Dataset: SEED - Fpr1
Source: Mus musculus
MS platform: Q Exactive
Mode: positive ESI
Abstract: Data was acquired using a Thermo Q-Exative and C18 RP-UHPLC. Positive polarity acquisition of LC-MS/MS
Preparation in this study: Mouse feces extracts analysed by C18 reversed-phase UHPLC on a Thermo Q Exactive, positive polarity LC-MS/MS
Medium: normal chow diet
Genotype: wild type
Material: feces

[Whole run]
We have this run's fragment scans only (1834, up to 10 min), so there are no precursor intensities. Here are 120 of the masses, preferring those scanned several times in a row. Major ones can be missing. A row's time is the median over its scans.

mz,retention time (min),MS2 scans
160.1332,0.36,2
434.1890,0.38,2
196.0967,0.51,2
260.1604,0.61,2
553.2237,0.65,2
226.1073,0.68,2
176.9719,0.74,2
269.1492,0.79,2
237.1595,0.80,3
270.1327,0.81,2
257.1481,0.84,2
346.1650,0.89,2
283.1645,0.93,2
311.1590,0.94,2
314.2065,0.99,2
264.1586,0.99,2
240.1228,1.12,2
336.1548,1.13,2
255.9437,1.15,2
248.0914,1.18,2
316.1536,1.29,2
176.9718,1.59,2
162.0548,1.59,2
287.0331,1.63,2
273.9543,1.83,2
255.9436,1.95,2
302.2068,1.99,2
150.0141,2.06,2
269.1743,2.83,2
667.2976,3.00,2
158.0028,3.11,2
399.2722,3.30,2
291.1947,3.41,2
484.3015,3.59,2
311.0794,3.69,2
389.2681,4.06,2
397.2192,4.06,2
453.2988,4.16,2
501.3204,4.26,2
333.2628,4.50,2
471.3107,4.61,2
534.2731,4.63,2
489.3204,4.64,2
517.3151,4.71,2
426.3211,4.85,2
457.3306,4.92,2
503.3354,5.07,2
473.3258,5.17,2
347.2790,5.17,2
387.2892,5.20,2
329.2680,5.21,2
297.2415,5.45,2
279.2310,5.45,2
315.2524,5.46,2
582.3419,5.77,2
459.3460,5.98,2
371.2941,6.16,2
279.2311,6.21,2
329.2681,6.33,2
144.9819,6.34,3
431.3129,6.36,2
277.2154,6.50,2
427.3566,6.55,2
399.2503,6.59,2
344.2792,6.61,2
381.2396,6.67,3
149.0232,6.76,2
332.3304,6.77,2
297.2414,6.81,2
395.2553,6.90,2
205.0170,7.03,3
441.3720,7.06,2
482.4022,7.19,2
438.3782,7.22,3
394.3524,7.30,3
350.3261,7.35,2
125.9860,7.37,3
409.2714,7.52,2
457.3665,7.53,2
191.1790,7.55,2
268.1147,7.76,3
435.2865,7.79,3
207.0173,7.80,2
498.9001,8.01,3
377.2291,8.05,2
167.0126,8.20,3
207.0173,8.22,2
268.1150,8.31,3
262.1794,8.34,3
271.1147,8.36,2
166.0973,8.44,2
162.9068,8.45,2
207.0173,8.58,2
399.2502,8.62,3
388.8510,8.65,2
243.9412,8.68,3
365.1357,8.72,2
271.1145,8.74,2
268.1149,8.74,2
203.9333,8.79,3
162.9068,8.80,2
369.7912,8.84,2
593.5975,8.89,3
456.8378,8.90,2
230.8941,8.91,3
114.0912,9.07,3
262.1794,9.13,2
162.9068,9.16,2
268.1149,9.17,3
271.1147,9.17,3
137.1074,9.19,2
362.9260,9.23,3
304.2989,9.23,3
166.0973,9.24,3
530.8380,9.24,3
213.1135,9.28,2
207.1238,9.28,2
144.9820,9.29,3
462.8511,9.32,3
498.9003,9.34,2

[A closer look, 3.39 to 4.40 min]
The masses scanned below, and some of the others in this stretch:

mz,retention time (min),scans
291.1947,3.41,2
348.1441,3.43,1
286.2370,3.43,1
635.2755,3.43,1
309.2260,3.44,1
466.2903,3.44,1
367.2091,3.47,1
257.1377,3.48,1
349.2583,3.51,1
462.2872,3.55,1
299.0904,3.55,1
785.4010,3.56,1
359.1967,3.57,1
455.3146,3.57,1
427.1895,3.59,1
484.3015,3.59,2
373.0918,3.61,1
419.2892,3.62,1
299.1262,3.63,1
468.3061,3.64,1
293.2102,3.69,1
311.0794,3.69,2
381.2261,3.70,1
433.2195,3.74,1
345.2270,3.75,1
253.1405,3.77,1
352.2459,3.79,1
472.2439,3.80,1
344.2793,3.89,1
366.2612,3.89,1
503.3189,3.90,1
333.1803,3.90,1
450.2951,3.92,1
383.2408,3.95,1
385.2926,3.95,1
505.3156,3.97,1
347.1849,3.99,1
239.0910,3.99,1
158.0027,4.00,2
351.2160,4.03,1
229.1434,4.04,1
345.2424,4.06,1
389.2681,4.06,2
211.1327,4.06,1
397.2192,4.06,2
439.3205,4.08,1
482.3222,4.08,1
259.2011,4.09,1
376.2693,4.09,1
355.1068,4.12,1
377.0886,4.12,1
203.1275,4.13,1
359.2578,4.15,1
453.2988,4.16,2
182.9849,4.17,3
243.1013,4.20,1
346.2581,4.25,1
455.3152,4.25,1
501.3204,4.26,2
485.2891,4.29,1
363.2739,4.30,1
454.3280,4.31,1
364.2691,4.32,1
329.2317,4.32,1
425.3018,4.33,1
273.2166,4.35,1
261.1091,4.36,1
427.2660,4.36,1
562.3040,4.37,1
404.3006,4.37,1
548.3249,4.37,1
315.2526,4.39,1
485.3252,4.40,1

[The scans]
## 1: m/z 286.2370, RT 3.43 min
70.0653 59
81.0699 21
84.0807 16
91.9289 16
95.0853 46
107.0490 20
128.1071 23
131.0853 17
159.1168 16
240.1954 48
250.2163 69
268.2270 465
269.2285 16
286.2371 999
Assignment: C16H32NO3+; most likely C16H31NO3 as [M+H]+. No structure assigned. (p = 0.83).
Fragment ions: m/z 286.2371 C16H32NO3+ precursor; m/z 268.2270 C16H30NO2+ (H2O lost); m/z 250.2163 C16H28NO+ (2 H2O lost); m/z 240.1954 C14H26NO2+ (C2H6O lost); m/z 128.1071 C7H14NO+; m/z 107.0490 C7H7O+; m/z 95.0853 C7H11+; m/z 81.0699 C6H9+; m/z 70.0653 C4H8N+
Ranked candidates for C16H31NO3 [M+H]+: CC1NC(CCCCCCCCCC(=O)O)CCC1O (in silico) (0.13); other (0.87)

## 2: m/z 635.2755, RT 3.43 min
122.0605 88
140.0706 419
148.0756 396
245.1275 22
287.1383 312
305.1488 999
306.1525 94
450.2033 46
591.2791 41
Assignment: By mass alone: 140.0706 C7H10NO2+, 122.0605 C7H8NO+. Candidate ion formulas, none certain: C26H43N4O14+, score 0.14. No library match.

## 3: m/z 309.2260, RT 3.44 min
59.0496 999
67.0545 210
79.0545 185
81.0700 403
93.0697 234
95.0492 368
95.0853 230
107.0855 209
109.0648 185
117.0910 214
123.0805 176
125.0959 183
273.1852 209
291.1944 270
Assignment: C15H33O6+; most likely C15H32O6 as [M+H]+. No structure assigned. This scan alone may not settle the call. (p = 0.90).
Fragment ions: m/z 125.0959 C8H13O+; m/z 123.0805 C8H11O+; m/z 117.0910 C6H13O2+; m/z 109.0648 C7H9O+; m/z 107.0855 C8H11+; m/z 95.0853 C7H11+; m/z 95.0492 C6H7O+; m/z 93.0697 C7H9+; m/z 81.0700 C6H9+; m/z 79.0545 C6H7+; m/z 67.0545 C5H7+; m/z 59.0496 C3H7O+
Ranked candidates for C15H32O6 [M+H]+: PPG (5), CC(O)COC(C)COC(C)COC(C)COC(C)CO (0.28); other (0.72)

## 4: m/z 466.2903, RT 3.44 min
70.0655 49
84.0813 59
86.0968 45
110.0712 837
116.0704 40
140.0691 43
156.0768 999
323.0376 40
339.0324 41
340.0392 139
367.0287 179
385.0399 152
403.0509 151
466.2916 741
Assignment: C24H40N3O6+; most likely C24H39N3O6 as [M+H]+. No structure assigned. (p = 0.76). Class: Carboxylic acids and derivatives.
Fragment ions: m/z 466.2916 C24H40N3O6+ precursor; m/z 156.0768 C6H10N3O2+; m/z 110.0712 C5H8N3+; m/z 86.0968 C5H12N+; m/z 84.0813 C5H10N+; m/z 70.0655 C4H8N+

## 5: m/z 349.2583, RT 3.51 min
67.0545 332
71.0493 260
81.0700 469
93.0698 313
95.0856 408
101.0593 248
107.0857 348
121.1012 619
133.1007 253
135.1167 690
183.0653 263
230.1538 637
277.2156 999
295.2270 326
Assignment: C18H37O6+; most likely C18H36O6 as [M+H]+. No structure assigned. (p = 0.96).
Fragment ions: m/z 295.2270 C18H31O3+ (3 H2O lost); m/z 277.2156 C18H29O2+; m/z 135.1167 C10H15+; m/z 133.1007 C10H13+; m/z 121.1012 C9H13+; m/z 107.0857 C8H11+; m/z 101.0593 C5H9O2+; m/z 95.0856 C7H11+; m/z 93.0698 C7H9+; m/z 81.0700 C6H9+; m/z 71.0493 C4H7O+; m/z 67.0545 C5H7+
Ranked candidates for C18H36O6 [M+H]+: 9,10,12,13-Tetrahydroxyoctadecanoic acid, CCCCCC(O)C(O)CC(O)C(O)CCCCCCCC(=O)O (0.19); O=C(O)CCCCCCCC(O)CCC(O)C(O)CCCCCO (in silico) (0.05); other (0.76)

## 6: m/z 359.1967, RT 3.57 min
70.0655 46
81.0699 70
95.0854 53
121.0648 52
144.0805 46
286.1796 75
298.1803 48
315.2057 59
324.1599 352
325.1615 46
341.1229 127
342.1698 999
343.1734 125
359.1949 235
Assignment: Ion formula C20H27N2O4+; adduct and structure open. (p = 0.98).
Fragment ions: m/z 359.1949 C20H27N2O4+ precursor; m/z 342.1698 C20H24NO4+ (NH3 lost); m/z 324.1599 C20H22NO3+ (H2O + NH3 lost); m/z 315.2057 C19H27N2O2+ (CO2 lost); m/z 298.1803 C19H24NO2+ (CH3NO2 lost); m/z 286.1796 C18H24NO2+ (C2H3NO2 lost); m/z 144.0805 C10H10N+; m/z 121.0648 C8H9O+; m/z 95.0854 C7H11+; m/z 81.0699 C6H9+; m/z 70.0655 C4H8N+

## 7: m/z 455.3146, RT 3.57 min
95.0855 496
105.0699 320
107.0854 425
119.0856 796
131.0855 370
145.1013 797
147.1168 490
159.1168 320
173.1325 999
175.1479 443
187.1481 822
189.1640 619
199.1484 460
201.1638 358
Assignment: By mass alone: 173.1325 C13H17+, 159.1168 C12H15+, 147.1168 C11H15+, 145.1013 C11H13+, 131.0855 C10H11+, 119.0856 C9H11+, 107.0854 C8H11+, 105.0699 C8H9+, 95.0855 C7H11+. Formula: undetermined. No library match.

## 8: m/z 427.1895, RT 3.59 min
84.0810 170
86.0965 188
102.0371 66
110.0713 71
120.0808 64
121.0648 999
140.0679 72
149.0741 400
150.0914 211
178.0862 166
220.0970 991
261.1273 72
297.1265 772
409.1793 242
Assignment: C20H31N2O6S+; most likely C20H30N2O6S as [M+H]+. No structure assigned. (p = 0.94).
Fragment ions: m/z 409.1793 C20H29N2O5S+ (H2O lost); m/z 297.1265 C14H21N2O3S+; m/z 220.0970 C12H14NO3+; m/z 178.0862 C10H12NO2+; m/z 150.0914 C9H12NO+; m/z 149.0741 C5H13N2OS+; m/z 121.0648 C8H9O+; m/z 120.0808 C8H10N+; m/z 102.0371 C4H8NS+; m/z 86.0965 C5H12N+; m/z 84.0810 C5H10N+

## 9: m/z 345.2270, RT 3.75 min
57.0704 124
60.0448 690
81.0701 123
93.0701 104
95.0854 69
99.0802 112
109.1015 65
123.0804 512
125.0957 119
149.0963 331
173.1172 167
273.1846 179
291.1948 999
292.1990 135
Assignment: C18H33O6+; most likely C18H32O6 as [M+H]+. No structure assigned. (p = 0.89).
Fragment ions: m/z 291.1948 C18H27O3+ (3 H2O lost); m/z 273.1846 C18H25O2+; m/z 173.1172 C9H17O3+; m/z 149.0963 C10H13O+; m/z 125.0957 C8H13O+; m/z 123.0804 C8H11O+; m/z 109.1015 C8H13+; m/z 99.0802 C6H11O+; m/z 95.0854 C7H11+; m/z 93.0701 C7H9+; m/z 81.0701 C6H9+; m/z 57.0704 C4H9+
Ranked candidates for C18H32O6 [M+H]+: delta14-10-PhytoF, CCC(O)C=CC1OC(C(O)CCCCCCCC(=O)O)CC1O (0.06); FA 18:2+4O, CCC(O)C1CC(O)C(C=CC(O)CCCCCCCC(=O)O)O1 (0.05); delta14-9-PhytoF, CCC(O)C=CC(O)C1CC(O)C(CCCCCCCC(=O)O)O1 (0.04); other (0.85)

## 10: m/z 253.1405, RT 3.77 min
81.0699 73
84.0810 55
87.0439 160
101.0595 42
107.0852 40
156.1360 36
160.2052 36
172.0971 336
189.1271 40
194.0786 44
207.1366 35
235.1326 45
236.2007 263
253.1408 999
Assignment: By mass alone: 101.0595 C5H9O2+, 87.0439 C4H7O2+, 84.0810 C5H10N+, 81.0699 C6H9+. Possible markers: 84.0810 (lysine or pipecolate immonium). Formula: undetermined. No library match.

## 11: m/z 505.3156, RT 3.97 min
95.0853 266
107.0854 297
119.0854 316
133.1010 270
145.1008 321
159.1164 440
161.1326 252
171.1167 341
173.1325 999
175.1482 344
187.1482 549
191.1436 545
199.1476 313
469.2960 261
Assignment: C29H45O7+; most likely C29H44O7 as [M+H]+. No structure assigned. (p = 0.95).
Fragment ions: m/z 469.2960 C29H41O5+ (2 H2O lost); m/z 199.1476 C15H19+; m/z 191.1436 C13H19O+; m/z 187.1482 C14H19+; m/z 175.1482 C13H19+; m/z 173.1325 C13H17+; m/z 171.1167 C13H15+; m/z 161.1326 C12H17+; m/z 159.1164 C12H15+; m/z 145.1008 C11H13+; m/z 133.1010 C10H13+; m/z 119.0854 C9H11+; m/z 107.0854 C8H11+; m/z 95.0853 C7H11+

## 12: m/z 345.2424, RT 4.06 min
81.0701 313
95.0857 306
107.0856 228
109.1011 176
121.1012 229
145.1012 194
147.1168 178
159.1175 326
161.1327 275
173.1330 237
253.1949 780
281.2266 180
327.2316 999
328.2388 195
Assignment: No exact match. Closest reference: Deoxycholic acid, CC(CCC(=O)O)C1CCC2C3CCC4CC(O)CCC4(C)C3CC(O)C12C ([M+H-H2O]+ 375.2894), shifted by -30.0470 (-C2H6). That gives C22H33O3+. The scaffold is a hypothesis.
Fragment ions: m/z 327.2316 C22H31O2+ (H2O lost); m/z 281.2266 C21H29+ (CH2O2 + H2O lost); m/z 173.1330 C13H17+; m/z 161.1327 C12H17+; m/z 159.1175 C12H15+; m/z 147.1168 C11H15+; m/z 145.1012 C11H13+; m/z 121.1012 C9H13+; m/z 109.1011 C8H13+; m/z 107.0856 C8H11+; m/z 95.0857 C7H11+; m/z 81.0701 C6H9+

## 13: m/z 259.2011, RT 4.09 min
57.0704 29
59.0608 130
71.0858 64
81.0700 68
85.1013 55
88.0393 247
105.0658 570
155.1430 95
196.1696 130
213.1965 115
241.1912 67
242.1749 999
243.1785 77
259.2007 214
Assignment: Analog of Asn-C10:0 (CCCCCCCCCC(=O)NC(CC(N)=O)C(=O)O); mass difference -27.9949, -CO. So [M+H]+ of C13H26N2O3. The link is tentative.
Fragment ions: m/z 259.2007 C13H27N2O3+ precursor; m/z 242.1749 C13H24NO3+ (NH3 lost); m/z 155.1430 C10H19O+; m/z 105.0658 C3H9N2O2+; m/z 88.0393 C3H6NO2+; m/z 85.1013 C6H13+; m/z 81.0700 C6H9+; m/z 71.0858 C5H11+; m/z 59.0608 C2H7N2+; m/z 57.0704 C4H9+

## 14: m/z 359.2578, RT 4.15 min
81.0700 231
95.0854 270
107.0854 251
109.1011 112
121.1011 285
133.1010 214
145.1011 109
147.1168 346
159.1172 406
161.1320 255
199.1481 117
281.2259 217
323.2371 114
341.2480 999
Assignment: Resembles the [M+H-H2O]+ spectrum of ChenoDeoxyCholic acid (CC(CCC(=O)O)C1CCC2C3C(O)CC4CC(O)CCC4(C)C3CCC12C, m/z 375.2894); the precursor differs by -CH4. That gives C23H35O3+. Treat the relationship as a lead only.
Fragment ions: m/z 341.2480 C23H33O2+ (H2O lost); m/z 323.2371 C23H31O+ (2 H2O lost); m/z 199.1481 C15H19+; m/z 161.1320 C12H17+; m/z 159.1172 C12H15+; m/z 147.1168 C11H15+; m/z 145.1011 C11H13+; m/z 133.1010 C10H13+; m/z 121.1011 C9H13+; m/z 109.1011 C8H13+; m/z 107.0854 C8H11+; m/z 95.0854 C7H11+; m/z 81.0700 C6H9+

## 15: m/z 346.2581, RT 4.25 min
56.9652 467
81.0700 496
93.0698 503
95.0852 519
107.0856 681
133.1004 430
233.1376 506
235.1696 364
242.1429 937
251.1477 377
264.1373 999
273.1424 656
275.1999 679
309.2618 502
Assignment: Ion formula C18H36NO5+; adduct and structure open. (p = 0.99).
Fragment ions: m/z 275.1999 C18H27O2+; m/z 235.1696 C15H23O2+; m/z 233.1376 C11H21O5+; m/z 133.1004 C10H13+; m/z 107.0856 C8H11+; m/z 95.0852 C7H11+; m/z 93.0698 C7H9+; m/z 81.0700 C6H9+

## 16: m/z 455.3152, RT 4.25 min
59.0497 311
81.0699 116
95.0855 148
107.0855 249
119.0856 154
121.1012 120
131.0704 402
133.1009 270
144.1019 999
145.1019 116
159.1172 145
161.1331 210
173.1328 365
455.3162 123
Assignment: Ion formula C29H43O4+; adduct and structure open. (p = 0.94).
Fragment ions: m/z 455.3162 C29H43O4+ precursor; m/z 173.1328 C13H17+; m/z 161.1331 C12H17+; m/z 159.1172 C12H15+; m/z 145.1019 C11H13+; m/z 133.1009 C10H13+; m/z 131.0704 C6H11O3+; m/z 121.1012 C9H13+; m/z 119.0856 C9H11+; m/z 107.0855 C8H11+; m/z 95.0855 C7H11+; m/z 81.0699 C6H9+; m/z 59.0497 C3H7O+

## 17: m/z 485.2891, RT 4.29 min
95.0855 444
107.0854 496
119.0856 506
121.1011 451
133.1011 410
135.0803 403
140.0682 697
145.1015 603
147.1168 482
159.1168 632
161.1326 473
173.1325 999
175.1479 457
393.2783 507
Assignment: Ion formula C29H41O6+; adduct and structure open. (p = 0.98).
Fragment ions: m/z 393.2783 C27H37O2+ (C2H4O4 lost); m/z 175.1479 C13H19+; m/z 173.1325 C13H17+; m/z 161.1326 C12H17+; m/z 159.1168 C12H15+; m/z 147.1168 C11H15+; m/z 145.1015 C11H13+; m/z 135.0803 C9H11O+; m/z 133.1011 C10H13+; m/z 121.1011 C9H13+; m/z 119.0856 C9H11+; m/z 107.0854 C8H11+; m/z 95.0855 C7H11+

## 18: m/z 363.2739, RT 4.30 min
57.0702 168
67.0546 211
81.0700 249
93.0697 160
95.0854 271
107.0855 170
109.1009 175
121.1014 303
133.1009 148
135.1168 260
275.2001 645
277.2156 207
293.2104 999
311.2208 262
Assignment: Tentative composition C19H39O6+. (p = 0.53).
Fragment ions: m/z 311.2208 C18H31O4+; m/z 293.2104 C18H29O3+; m/z 277.2156 C18H29O2+; m/z 275.2001 C18H27O2+; m/z 135.1168 C10H15+; m/z 133.1009 C10H13+; m/z 121.1014 C9H13+; m/z 109.1009 C8H13+; m/z 107.0855 C8H11+; m/z 95.0854 C7H11+; m/z 93.0697 C7H9+; m/z 81.0700 C6H9+; m/z 67.0546 C5H7+; m/z 57.0702 C4H9+

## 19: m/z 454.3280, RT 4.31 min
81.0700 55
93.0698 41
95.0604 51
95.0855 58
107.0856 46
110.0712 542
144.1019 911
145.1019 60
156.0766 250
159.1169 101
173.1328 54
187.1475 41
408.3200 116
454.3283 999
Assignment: Candidate ion formulas, none certain: C24H44N3O5+, score 0.59. Top candidate: [M+H]+ of C24H43N3O5. Assuming C24H44N3O5+: fragment formulas: 408.3200 C23H42N3O3+, 187.1475 C14H19+, 173.1328 C13H17+, 159.1169 C12H15+, 156.0766 C6H10N3O2+, 145.1019 C11H13+, 144.1019 C7H14NO2+, 110.0712 C5H8N3+, 107.0856 C8H11+, 95.0855 C7H11+, 95.0604 C5H7N2+, 93.0698 C7H9+, 81.0700 C6H9+. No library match.

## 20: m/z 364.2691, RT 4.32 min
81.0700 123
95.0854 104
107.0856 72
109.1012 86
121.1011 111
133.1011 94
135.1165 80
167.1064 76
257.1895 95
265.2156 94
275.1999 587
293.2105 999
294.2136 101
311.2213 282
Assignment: C18H38NO6+; most likely C18H34O6 as [M+NH4]+. No structure assigned. (p = 0.98).
Fragment ions: m/z 311.2213 C18H31O4+ (2 H2O + NH3 lost); m/z 293.2105 C18H29O3+; m/z 275.1999 C18H27O2+; m/z 265.2156 C17H29O2+; m/z 167.1064 C10H15O2+; m/z 135.1165 C10H15+; m/z 133.1011 C10H13+; m/z 121.1011 C9H13+; m/z 109.1012 C8H13+; m/z 107.0856 C8H11+; m/z 95.0854 C7H11+; m/z 81.0700 C6H9+
Ranked candidates for C18H34O6 [M+NH4]+: Phloionic acid, O=C(O)CCCCCCCC(O)C(O)CCCCCCCC(=O)O (0.46); other (0.54)

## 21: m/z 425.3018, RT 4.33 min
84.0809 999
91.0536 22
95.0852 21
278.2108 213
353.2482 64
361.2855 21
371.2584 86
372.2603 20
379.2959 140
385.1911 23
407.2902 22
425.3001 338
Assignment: Precursor loses CH2O2 to 379.2959. Candidate ion formulas, none certain: C23H41N2O5+, score 0.60. Top candidate: [M+H]+ of C23H40N2O5. Assuming C23H41N2O5+: assigned product ions: 379.2959 C22H39N2O3+, 278.2108 C17H28NO2+, 84.0809 C5H10N+. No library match.

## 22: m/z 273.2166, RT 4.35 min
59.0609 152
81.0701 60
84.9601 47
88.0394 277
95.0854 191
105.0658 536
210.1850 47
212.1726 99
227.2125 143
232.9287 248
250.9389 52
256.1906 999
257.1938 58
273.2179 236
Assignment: C14H29N2O3+; most likely C14H28N2O3 as [M+H]+. No structure assigned. (p = 0.97).
Fragment ions: m/z 273.2179 C14H29N2O3+ precursor; m/z 256.1906 C14H26NO3+ (NH3 lost); m/z 227.2125 C13H27N2O+ (CH2O2 lost); m/z 210.1850 C13H24NO+ (CH5NO2 lost); m/z 105.0658 C3H9N2O2+; m/z 95.0854 C7H11+; m/z 88.0394 C3H6NO2+; m/z 81.0701 C6H9+; m/z 59.0609 C2H7N2+

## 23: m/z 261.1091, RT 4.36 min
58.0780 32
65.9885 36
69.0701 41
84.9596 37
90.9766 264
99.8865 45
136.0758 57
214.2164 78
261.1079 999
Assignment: By mass alone: 69.0701 C5H9+. Formula: undetermined. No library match.

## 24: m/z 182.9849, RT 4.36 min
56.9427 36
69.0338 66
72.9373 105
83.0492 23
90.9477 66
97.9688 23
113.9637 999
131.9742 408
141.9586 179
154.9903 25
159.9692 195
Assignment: Likely inorganic or metal-containing ion. (p = 0.80)

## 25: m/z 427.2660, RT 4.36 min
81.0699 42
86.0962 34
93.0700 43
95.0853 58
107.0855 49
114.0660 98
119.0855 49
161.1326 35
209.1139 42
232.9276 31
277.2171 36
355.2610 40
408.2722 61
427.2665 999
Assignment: By mass alone: 161.1326 C12H17+, 119.0855 C9H11+, 114.0660 C4H8N3O+, 107.0855 C8H11+, 95.0853 C7H11+, 93.0700 C7H9+, 86.0962 C5H12N+, 81.0699 C6H9+. Possible markers: 86.0962 (leucine or isoleucine immonium). Formula: undetermined. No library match.

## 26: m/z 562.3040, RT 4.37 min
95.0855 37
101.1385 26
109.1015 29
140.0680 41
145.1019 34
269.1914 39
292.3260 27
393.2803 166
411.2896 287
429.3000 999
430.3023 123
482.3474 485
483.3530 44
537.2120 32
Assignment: Ion formula C27H48NO9S+; adduct and structure open. This scan alone may not settle the call.

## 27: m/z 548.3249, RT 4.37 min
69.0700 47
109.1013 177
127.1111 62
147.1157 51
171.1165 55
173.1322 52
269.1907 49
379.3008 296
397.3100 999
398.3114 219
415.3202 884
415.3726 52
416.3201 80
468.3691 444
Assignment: Ion formula C27H50NO8S+; adduct and structure open.

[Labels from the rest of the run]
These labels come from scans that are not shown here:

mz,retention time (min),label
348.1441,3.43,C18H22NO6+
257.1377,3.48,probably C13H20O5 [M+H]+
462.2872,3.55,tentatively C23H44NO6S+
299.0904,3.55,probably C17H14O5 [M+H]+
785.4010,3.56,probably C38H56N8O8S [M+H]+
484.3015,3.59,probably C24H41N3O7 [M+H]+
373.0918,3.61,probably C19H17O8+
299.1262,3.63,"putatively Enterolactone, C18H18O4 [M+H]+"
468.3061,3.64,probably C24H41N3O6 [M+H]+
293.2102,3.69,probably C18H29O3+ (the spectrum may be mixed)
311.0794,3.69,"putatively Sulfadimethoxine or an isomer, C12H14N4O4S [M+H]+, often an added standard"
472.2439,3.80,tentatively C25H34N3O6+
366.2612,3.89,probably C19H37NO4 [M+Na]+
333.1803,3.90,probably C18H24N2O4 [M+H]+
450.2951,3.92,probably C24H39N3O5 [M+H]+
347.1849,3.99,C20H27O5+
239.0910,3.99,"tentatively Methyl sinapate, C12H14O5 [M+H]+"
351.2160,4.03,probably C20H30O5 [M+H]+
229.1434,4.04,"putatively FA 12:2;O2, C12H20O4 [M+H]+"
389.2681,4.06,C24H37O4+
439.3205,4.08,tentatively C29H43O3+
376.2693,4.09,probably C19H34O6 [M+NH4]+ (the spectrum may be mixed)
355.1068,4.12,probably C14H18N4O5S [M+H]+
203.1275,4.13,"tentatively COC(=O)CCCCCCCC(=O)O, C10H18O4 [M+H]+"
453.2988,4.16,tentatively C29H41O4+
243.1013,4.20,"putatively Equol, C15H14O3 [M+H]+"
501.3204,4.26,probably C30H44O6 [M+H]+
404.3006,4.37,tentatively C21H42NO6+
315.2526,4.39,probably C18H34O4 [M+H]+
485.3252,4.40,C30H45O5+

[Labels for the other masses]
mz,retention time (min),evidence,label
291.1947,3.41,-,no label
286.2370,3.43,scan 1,probably C16H31NO3 [M+H]+
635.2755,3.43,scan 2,no label
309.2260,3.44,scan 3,probably C15H32O6 [M+H]+
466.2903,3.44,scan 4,probably C24H39N3O6 [M+H]+
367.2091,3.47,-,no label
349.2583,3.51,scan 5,probably C18H36O6 [M+H]+
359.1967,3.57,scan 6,C20H27N2O4+
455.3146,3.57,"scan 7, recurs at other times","no label (perhaps background, or a peak's tail)"
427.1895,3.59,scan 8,probably C20H30N2O6S [M+H]+
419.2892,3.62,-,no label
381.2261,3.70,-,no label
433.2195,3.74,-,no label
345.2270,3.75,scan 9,probably C18H32O6 [M+H]+
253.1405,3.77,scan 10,no label
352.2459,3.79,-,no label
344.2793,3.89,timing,probably [M+H]+ of the molecule that gives 366.2612 (C19H37NO4)
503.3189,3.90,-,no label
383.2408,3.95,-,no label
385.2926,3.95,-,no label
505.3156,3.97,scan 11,probably C29H44O7 [M+H]+
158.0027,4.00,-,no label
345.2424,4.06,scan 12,C22H33O3+
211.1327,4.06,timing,probably [M+H-H2O]+ of the molecule that gives 229.1434 (putatively FA 12:2;O2)
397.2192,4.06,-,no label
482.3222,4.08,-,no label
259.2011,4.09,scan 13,probably C13H26N2O3 [M+H]+
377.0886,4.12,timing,probably [M+Na]+ of the molecule that gives 355.1068 (C14H18N4O5S)
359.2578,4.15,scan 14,C23H35O3+
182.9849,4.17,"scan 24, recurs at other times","probably an inorganic or metal-containing ion (perhaps background, or a peak's tail)"
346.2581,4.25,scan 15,C18H36NO5+
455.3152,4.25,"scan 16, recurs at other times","C29H43O4+ (perhaps background, or a peak's tail)"
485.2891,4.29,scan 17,C29H41O6+
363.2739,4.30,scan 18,tentatively C19H39O6+
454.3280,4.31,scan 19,no label
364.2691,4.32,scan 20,probably C18H34O6 [M+NH4]+
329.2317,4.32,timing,probably [M+H-H2O]+ of the molecule that gives 364.2691 (C18H34O6)
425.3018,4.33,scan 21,no label
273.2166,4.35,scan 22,probably C14H28N2O3 [M+H]+
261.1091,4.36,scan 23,no label
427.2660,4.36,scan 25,no label
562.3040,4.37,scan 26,probably C27H48NO9S+
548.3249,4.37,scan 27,probably C27H50NO8S+

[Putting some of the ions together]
- At 3.89 min, 2 masses probably come from one molecule, C19H37NO4: 366.2612 [M+Na]+ and 344.2793 [M+H]+.
- At 4.04 min, 2 masses probably come from one molecule, putatively FA 12:2;O2 (C12H20O4): 229.1434 [M+H]+ and 211.1327 [M+H-H2O]+.
- At 4.12 min, 2 masses probably come from one molecule, C14H18N4O5S: 355.1068 [M+H]+ and 377.0886 [M+Na]+.
- At 4.32 min, 2 masses probably come from one molecule, C18H34O6: 364.2691 [M+NH4]+ and 329.2317 [M+H-H2O]+.